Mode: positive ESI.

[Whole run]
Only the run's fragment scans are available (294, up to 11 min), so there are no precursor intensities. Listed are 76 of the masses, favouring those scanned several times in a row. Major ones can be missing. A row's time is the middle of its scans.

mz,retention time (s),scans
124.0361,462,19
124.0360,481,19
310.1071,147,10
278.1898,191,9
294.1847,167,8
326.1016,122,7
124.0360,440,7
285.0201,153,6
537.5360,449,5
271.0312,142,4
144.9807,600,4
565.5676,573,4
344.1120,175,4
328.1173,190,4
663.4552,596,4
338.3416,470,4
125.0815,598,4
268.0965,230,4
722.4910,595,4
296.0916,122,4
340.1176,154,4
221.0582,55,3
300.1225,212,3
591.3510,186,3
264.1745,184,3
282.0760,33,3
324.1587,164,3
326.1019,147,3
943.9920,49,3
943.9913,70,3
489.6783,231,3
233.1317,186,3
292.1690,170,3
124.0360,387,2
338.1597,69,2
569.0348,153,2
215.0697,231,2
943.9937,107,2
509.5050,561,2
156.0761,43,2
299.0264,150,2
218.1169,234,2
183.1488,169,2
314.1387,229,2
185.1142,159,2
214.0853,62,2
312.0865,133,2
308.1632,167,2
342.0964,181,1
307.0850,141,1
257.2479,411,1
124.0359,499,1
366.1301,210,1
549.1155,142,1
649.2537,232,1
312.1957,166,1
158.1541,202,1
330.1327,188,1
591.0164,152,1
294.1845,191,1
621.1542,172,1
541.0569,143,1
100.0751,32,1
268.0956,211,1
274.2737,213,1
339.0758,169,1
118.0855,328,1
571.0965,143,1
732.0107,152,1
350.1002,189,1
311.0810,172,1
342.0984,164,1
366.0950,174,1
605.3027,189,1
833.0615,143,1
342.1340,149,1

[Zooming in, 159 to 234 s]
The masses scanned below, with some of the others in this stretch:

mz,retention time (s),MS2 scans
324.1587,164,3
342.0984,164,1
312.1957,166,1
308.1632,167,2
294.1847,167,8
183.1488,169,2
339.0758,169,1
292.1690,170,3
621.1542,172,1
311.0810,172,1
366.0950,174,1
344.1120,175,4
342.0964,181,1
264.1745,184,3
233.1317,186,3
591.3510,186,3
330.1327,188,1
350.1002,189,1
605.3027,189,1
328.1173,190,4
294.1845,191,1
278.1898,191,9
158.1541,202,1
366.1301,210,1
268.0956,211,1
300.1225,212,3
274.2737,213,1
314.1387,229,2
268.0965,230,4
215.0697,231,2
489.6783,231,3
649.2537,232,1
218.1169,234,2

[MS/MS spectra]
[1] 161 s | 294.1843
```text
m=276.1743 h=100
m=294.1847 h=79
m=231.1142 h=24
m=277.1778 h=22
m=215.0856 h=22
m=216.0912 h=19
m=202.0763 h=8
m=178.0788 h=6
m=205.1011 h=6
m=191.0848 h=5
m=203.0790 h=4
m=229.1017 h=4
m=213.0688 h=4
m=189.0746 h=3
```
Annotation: Neutral losses: H2O to 276.1743. Tentative composition C20H24NO+. This scan alone may not settle the call.
Ranked candidates for C20H23NO [M+H]+:
  0.08 Amitriptylinoxide, C[N+](C)([O-])CCC=C1c2ccccc2CCc2ccccc21
  0.03 E-10-Hydroxyamitriptyline, CN(C)CCC=C1c2ccccc2CC(O)c2ccccc21
  0.89 other

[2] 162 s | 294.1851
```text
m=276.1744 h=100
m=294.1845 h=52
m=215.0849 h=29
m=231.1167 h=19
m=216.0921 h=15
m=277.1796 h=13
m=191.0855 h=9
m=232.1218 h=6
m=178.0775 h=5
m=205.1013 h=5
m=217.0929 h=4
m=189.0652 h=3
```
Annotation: Neutral losses: H2O to 276.1744. Peaks explained: 276.1744 C20H22N+, 231.1167 C18H15+, 205.1013 C16H13+, 191.0855 C15H11+. Tentatively E-10-Hydroxyamitriptyline, CN(C)CCC=C1c2ccccc2CC(O)c2ccccc21 (C20H23NO, [M+H]+). Class: Dibenzocycloheptenes.
Ranked candidates for C20H23NO [M+H]+:
  0.70 E-10-Hydroxyamitriptyline, CN(C)CCC=C1c2ccccc2CC(O)c2ccccc21
  0.04 CN(C)CCCC1(O)c2ccccc2C=Cc2ccccc21
  0.03 CN(C)CCCC1(O)C=c2ccccc2=Cc2ccccc21
  0.23 other

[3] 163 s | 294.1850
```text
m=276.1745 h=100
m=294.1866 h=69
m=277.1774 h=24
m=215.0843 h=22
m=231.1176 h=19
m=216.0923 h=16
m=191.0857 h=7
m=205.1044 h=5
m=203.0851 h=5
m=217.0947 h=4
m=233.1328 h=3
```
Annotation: Neutral losses: H2O to 276.1745. Assigned product ions: 276.1745 C20H22N+, 231.1176 C18H15+. Tentatively E-10-Hydroxyamitriptyline, CN(C)CCC=C1c2ccccc2CC(O)c2ccccc21 (C20H23NO, [M+H]+).
Ranked candidates for C20H23NO [M+H]+:
  0.69 E-10-Hydroxyamitriptyline, CN(C)CCC=C1c2ccccc2CC(O)c2ccccc21
  0.04 CN(C)CCCC1(O)c2ccccc2C=Cc2ccccc21
  0.03 CN(C)CCCC1(O)C=c2ccccc2=Cc2ccccc21
  0.24 other

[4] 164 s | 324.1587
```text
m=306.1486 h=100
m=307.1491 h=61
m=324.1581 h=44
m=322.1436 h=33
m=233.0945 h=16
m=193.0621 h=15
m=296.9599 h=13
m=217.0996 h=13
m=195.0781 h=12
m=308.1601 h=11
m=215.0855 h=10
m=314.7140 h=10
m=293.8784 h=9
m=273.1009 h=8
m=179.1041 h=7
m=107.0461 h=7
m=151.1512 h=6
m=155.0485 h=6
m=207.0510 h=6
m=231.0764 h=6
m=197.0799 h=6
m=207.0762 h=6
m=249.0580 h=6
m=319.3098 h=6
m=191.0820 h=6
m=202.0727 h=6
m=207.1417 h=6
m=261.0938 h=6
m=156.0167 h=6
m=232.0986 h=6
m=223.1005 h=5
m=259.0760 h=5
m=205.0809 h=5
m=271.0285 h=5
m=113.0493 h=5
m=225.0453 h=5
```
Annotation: Neutral losses: H2O to 306.1486, C3H9NO2 to 233.0945. No confident formula. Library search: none.

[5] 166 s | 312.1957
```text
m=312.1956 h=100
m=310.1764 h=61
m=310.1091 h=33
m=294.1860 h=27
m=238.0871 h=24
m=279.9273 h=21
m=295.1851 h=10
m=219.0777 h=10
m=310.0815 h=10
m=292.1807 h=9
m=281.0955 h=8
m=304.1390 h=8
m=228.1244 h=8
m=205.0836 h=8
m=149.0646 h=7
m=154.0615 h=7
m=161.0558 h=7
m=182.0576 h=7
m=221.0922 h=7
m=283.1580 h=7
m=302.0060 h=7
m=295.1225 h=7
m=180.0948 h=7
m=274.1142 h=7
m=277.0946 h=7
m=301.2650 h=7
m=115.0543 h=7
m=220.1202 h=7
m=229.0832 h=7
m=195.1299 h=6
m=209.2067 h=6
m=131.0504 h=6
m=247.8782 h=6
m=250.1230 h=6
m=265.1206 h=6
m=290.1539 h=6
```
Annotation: Neutral losses: H2O to 294.1860. Assigned ions: 294.1860 C20H24NO+, 250.1230 C17H16NO+, 115.0543 C9H7+. Tentative composition C20H26NO2+.

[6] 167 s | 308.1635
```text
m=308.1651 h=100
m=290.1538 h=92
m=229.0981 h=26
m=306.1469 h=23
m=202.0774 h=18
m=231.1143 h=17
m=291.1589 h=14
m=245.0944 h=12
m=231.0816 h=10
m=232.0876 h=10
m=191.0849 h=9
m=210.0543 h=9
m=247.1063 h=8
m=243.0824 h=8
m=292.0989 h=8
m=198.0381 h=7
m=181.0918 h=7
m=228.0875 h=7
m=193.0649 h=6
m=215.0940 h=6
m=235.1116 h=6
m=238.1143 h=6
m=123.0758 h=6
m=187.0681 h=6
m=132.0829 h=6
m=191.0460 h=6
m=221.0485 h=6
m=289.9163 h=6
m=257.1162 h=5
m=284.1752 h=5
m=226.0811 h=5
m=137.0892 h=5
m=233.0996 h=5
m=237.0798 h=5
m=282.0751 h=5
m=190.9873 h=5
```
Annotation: Neutral losses: H2O to 290.1538. Ranked ion formulas (unconfirmed): C20H22NO2+, score 0.95. The first would be C20H21NO2 as [M+H]+. Assuming C20H22NO2+: peaks explained: 290.1538 C20H20NO+, 245.0944 C18H13O+, 231.0816 C17H11O+. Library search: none.

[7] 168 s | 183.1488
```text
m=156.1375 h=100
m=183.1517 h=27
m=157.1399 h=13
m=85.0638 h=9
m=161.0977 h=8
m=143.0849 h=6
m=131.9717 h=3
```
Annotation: Neutral losses: HCN to 156.1375. C10H19N2O+; most likely C10H18N2O as [M+H]+. No structure assigned. This scan alone may not settle the call.

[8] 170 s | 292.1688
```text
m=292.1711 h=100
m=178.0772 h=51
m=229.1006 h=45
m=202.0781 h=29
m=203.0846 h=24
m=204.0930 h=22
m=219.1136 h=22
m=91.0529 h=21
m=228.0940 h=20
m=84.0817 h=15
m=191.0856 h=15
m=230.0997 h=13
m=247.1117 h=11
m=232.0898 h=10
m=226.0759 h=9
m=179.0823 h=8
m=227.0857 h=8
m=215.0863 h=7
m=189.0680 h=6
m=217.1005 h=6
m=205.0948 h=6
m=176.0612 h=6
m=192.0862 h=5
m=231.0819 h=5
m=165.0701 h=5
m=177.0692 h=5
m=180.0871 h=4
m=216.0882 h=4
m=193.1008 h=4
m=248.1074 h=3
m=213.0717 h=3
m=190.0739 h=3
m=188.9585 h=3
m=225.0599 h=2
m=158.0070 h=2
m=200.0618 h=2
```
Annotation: Fragments: 229.1006 C18H13+, 203.0846 C16H11+, 191.0856 C15H11+, 84.0817 C5H10N+. C20H22NO+; most likely C20H21NO as [M+H]+. No structure assigned.
Ranked candidates for C20H21NO [M+H]+:
  0.25 CN(C)CCC=C1c2ccccc2C2OC2c2ccccc21
  0.11 CN(C)CCC=C1c2ccccc2CC(=O)c2ccccc21 (in silico)
  0.64 other

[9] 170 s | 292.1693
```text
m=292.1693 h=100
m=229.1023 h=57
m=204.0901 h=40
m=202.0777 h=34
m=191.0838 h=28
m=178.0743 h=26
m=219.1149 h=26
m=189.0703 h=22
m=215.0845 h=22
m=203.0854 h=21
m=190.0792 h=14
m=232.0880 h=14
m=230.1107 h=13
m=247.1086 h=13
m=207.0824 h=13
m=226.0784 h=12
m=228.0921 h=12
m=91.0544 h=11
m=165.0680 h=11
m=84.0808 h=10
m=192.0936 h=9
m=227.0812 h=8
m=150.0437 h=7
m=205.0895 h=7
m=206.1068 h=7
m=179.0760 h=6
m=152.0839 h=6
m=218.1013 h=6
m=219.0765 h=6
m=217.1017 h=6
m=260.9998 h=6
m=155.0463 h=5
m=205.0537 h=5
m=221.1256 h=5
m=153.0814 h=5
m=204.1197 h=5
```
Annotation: Assigned ions: 229.1023 C18H13+, 189.0703 C15H9+. C20H22NO+; most likely C20H21NO as [M+H]+. No structure assigned.

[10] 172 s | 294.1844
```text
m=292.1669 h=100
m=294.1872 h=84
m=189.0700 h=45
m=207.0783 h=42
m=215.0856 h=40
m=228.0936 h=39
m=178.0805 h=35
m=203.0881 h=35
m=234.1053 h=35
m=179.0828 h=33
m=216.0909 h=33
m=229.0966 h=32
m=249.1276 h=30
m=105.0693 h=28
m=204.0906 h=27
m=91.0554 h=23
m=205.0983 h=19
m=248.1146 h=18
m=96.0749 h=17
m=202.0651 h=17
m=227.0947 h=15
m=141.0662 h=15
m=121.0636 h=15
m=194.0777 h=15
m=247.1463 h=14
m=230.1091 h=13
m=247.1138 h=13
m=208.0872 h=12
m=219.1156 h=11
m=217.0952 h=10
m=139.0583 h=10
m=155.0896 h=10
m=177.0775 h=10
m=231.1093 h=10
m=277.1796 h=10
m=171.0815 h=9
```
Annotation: Neutral losses: C2H7N to 249.1276. Assigned product ions: 249.1276 C18H17O+, 105.0693 C8H9+. Tentative composition C20H24NO+. Some main peaks are unassigned, so the spectrum may be mixed.

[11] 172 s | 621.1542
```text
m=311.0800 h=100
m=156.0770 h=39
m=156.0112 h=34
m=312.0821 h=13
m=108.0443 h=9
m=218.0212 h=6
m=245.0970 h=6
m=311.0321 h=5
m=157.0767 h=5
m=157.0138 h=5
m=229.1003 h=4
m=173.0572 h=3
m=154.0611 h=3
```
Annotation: Assigned ions: 157.0767 C10H9N2+, 156.0770 C6H10N3O2+, 156.0112 C6H6NO2S+, 108.0443 C6H6NO+. Ion formula C24H29N8O8S2+; adduct and structure open.

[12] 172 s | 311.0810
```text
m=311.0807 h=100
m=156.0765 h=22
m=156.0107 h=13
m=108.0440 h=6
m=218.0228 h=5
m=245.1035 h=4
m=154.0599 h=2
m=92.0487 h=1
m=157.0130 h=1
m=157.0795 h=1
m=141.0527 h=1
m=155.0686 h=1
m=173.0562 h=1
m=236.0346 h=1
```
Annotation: Fragments: 218.0228 C6H8N3O4S+, 156.0765 C6H10N3O2+, 156.0107 C6H6NO2S+, 108.0440 C6H6NO+. Ion formula C12H15N4O4S+; adduct and structure open.

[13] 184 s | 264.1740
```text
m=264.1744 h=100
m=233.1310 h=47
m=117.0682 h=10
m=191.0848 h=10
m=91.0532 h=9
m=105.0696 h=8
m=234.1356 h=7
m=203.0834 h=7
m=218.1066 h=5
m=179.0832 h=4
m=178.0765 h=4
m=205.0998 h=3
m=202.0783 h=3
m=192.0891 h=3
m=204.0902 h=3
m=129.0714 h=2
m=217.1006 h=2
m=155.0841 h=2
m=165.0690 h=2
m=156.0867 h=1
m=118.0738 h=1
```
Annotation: Neutral losses: CH5N to 233.1310. Ranked ion formulas (unconfirmed): C19H22N+, score 0.86. The first would be C19H21N as [M+H]+. Assuming C19H22N+: fragments: 233.1310 C18H17+, 205.0998 C16H13+, 191.0848 C15H11+, 105.0696 C8H9+, 91.0532 C7H7+. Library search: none.

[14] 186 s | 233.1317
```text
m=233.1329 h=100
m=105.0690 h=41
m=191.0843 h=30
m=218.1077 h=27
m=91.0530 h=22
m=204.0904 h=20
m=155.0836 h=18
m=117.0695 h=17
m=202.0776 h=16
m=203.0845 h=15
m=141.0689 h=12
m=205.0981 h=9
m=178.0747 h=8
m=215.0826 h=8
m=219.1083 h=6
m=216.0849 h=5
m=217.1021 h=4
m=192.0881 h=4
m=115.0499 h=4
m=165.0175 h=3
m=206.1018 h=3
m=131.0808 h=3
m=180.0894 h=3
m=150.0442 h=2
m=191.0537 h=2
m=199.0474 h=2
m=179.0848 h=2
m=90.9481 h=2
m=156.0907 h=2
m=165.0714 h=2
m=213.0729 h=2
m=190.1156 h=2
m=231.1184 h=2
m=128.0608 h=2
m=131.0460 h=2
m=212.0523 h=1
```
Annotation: Fragment formulas: 191.0843 C15H11+, 105.0690 C8H9+. Ion formula C18H17+; adduct and structure open.
Ranked candidates:
  0.11 C=CC=C1c2ccccc2CCc2ccccc21 as [M+H]+
  0.03 OCCC=C1c2ccccc2CCc2ccccc21 as [M+H-H2O]+
  0.86 other

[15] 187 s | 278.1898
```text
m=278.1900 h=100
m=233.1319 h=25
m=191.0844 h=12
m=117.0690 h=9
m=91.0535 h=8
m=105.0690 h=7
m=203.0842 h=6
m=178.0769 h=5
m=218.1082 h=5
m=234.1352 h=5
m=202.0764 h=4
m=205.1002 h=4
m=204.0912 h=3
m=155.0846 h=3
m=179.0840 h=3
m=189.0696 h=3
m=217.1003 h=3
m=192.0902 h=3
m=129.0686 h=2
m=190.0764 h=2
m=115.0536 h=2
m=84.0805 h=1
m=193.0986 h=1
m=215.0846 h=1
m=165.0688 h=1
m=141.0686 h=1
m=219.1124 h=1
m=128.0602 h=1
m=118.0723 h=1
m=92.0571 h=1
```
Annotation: Assigned ions: 233.1319 C18H17+, 191.0844 C15H11+. Ion formula C20H24N+; adduct and structure open.

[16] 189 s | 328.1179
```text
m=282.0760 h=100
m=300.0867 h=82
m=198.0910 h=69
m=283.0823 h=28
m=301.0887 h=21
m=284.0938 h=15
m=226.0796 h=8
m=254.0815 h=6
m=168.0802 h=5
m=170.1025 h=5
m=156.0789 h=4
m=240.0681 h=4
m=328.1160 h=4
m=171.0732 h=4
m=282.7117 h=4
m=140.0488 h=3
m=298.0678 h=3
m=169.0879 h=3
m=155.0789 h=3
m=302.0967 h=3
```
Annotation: Assigned product ions: 300.0867 C16H14NO5+, 282.0760 C16H12NO4+. C18H18NO5+; most likely C18H17NO5 as [M+H]+. No structure assigned.

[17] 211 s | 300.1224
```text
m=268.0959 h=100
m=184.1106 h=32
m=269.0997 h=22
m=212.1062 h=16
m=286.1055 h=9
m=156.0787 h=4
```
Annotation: Assigned ions: 286.1055 C16H16NO4+, 268.0959 C16H14NO3+, 212.1062 C14H14NO+, 184.1106 C13H14N+. C17H18NO4+; most likely C17H17NO4 as [M+H]+. No structure assigned.
Ranked candidates for C17H17NO4 [M+H]+:
  0.20 COC(=O)c1cc2cc3c4c(c2oc1=O)CCCN4CCC3 (in silico)
  0.80 other

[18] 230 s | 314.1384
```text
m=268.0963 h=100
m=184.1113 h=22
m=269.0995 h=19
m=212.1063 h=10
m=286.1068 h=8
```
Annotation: Neutral losses: C2H6O to 268.0963. Assigned product ions: 268.0963 C16H14NO3+, 212.1063 C14H14NO+, 184.1113 C13H14N+. Likely Coumarin 314, CCOC(=O)c1cc2cc3c4c(c2oc1=O)CCCN4CCC3 (C18H19NO4, [M+H]+). Class: Coumarins and derivatives.
Ranked candidates for C18H19NO4 [M+H]+:
  0.89 Coumarin 314, CCOC(=O)c1cc2cc3c4c(c2oc1=O)CCCN4CCC3
  0.11 other

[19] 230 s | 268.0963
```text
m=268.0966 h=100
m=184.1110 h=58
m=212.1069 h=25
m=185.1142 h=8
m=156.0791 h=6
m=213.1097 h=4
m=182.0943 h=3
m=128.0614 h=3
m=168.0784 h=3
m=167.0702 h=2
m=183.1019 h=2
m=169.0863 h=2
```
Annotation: Fragment formulas: 212.1069 C14H14NO+, 184.1110 C13H14N+. Ion formula C16H14NO3+; adduct and structure open. May be an in-source fragment.

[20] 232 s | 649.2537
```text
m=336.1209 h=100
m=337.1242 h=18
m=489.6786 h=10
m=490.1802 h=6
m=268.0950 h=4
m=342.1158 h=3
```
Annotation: Appears at about the same time as scan 18, and the two masses fit one molecule, C18H19NO4, as [M+H]+ there and [2M+Na]+ here. The ion is then C36H38N2NaO8+.

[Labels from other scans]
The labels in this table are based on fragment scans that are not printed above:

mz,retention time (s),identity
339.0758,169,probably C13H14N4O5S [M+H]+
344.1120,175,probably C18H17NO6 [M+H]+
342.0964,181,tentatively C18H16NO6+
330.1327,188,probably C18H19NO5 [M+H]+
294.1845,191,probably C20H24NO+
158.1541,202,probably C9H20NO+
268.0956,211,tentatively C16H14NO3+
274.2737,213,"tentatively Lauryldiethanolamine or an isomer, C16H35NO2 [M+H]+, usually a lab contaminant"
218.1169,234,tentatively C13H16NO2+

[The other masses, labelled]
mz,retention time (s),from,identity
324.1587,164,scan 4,unknown
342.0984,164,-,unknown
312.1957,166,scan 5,tentatively C20H26NO2+
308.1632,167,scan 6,unknown
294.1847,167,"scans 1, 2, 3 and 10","tentatively E-10-Hydroxyamitriptyline, C20H23NO [M+H]+"
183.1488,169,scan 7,probably C10H18N2O [M+H]+
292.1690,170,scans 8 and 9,probably C20H21NO [M+H]+
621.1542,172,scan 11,C24H29N8O8S2+
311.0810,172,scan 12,C12H15N4O4S+
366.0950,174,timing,probably [M+Na]+ of the molecule that gives 344.1120 (C18H17NO6)
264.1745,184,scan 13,unknown
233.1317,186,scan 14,C18H17+
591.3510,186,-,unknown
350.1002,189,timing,probably [M+Na]+ of the molecule that gives 328.1173 (C18H17NO5)
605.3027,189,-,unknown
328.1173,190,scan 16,probably C18H17NO5 [M+H]+
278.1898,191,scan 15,C20H24N+
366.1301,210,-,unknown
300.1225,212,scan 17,probably C17H17NO4 [M+H]+
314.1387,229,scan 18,"likely Coumarin 314, C18H19NO4 [M+H]+, usually a lab contaminant"
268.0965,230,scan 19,C16H14NO3+
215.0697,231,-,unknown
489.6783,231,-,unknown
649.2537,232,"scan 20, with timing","probably [2M+Na]+ of the molecule that gives 314.1387 (likely Coumarin 314), usually a lab contaminant"

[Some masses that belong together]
- At 175 s, 2 masses probably come from one molecule, C18H17NO6: 344.1120 [M+H]+ and 366.0950 [M+Na]+.
- At 190 s, 2 masses probably come from one molecule, C18H17NO5: 328.1173 [M+H]+ and 350.1002 [M+Na]+.
- At 229 s, 2 masses probably come from one molecule, likely Coumarin 314 (C18H19NO4), usually a lab contaminant: 314.1387 [M+H]+ and 649.2537 [2M+Na]+.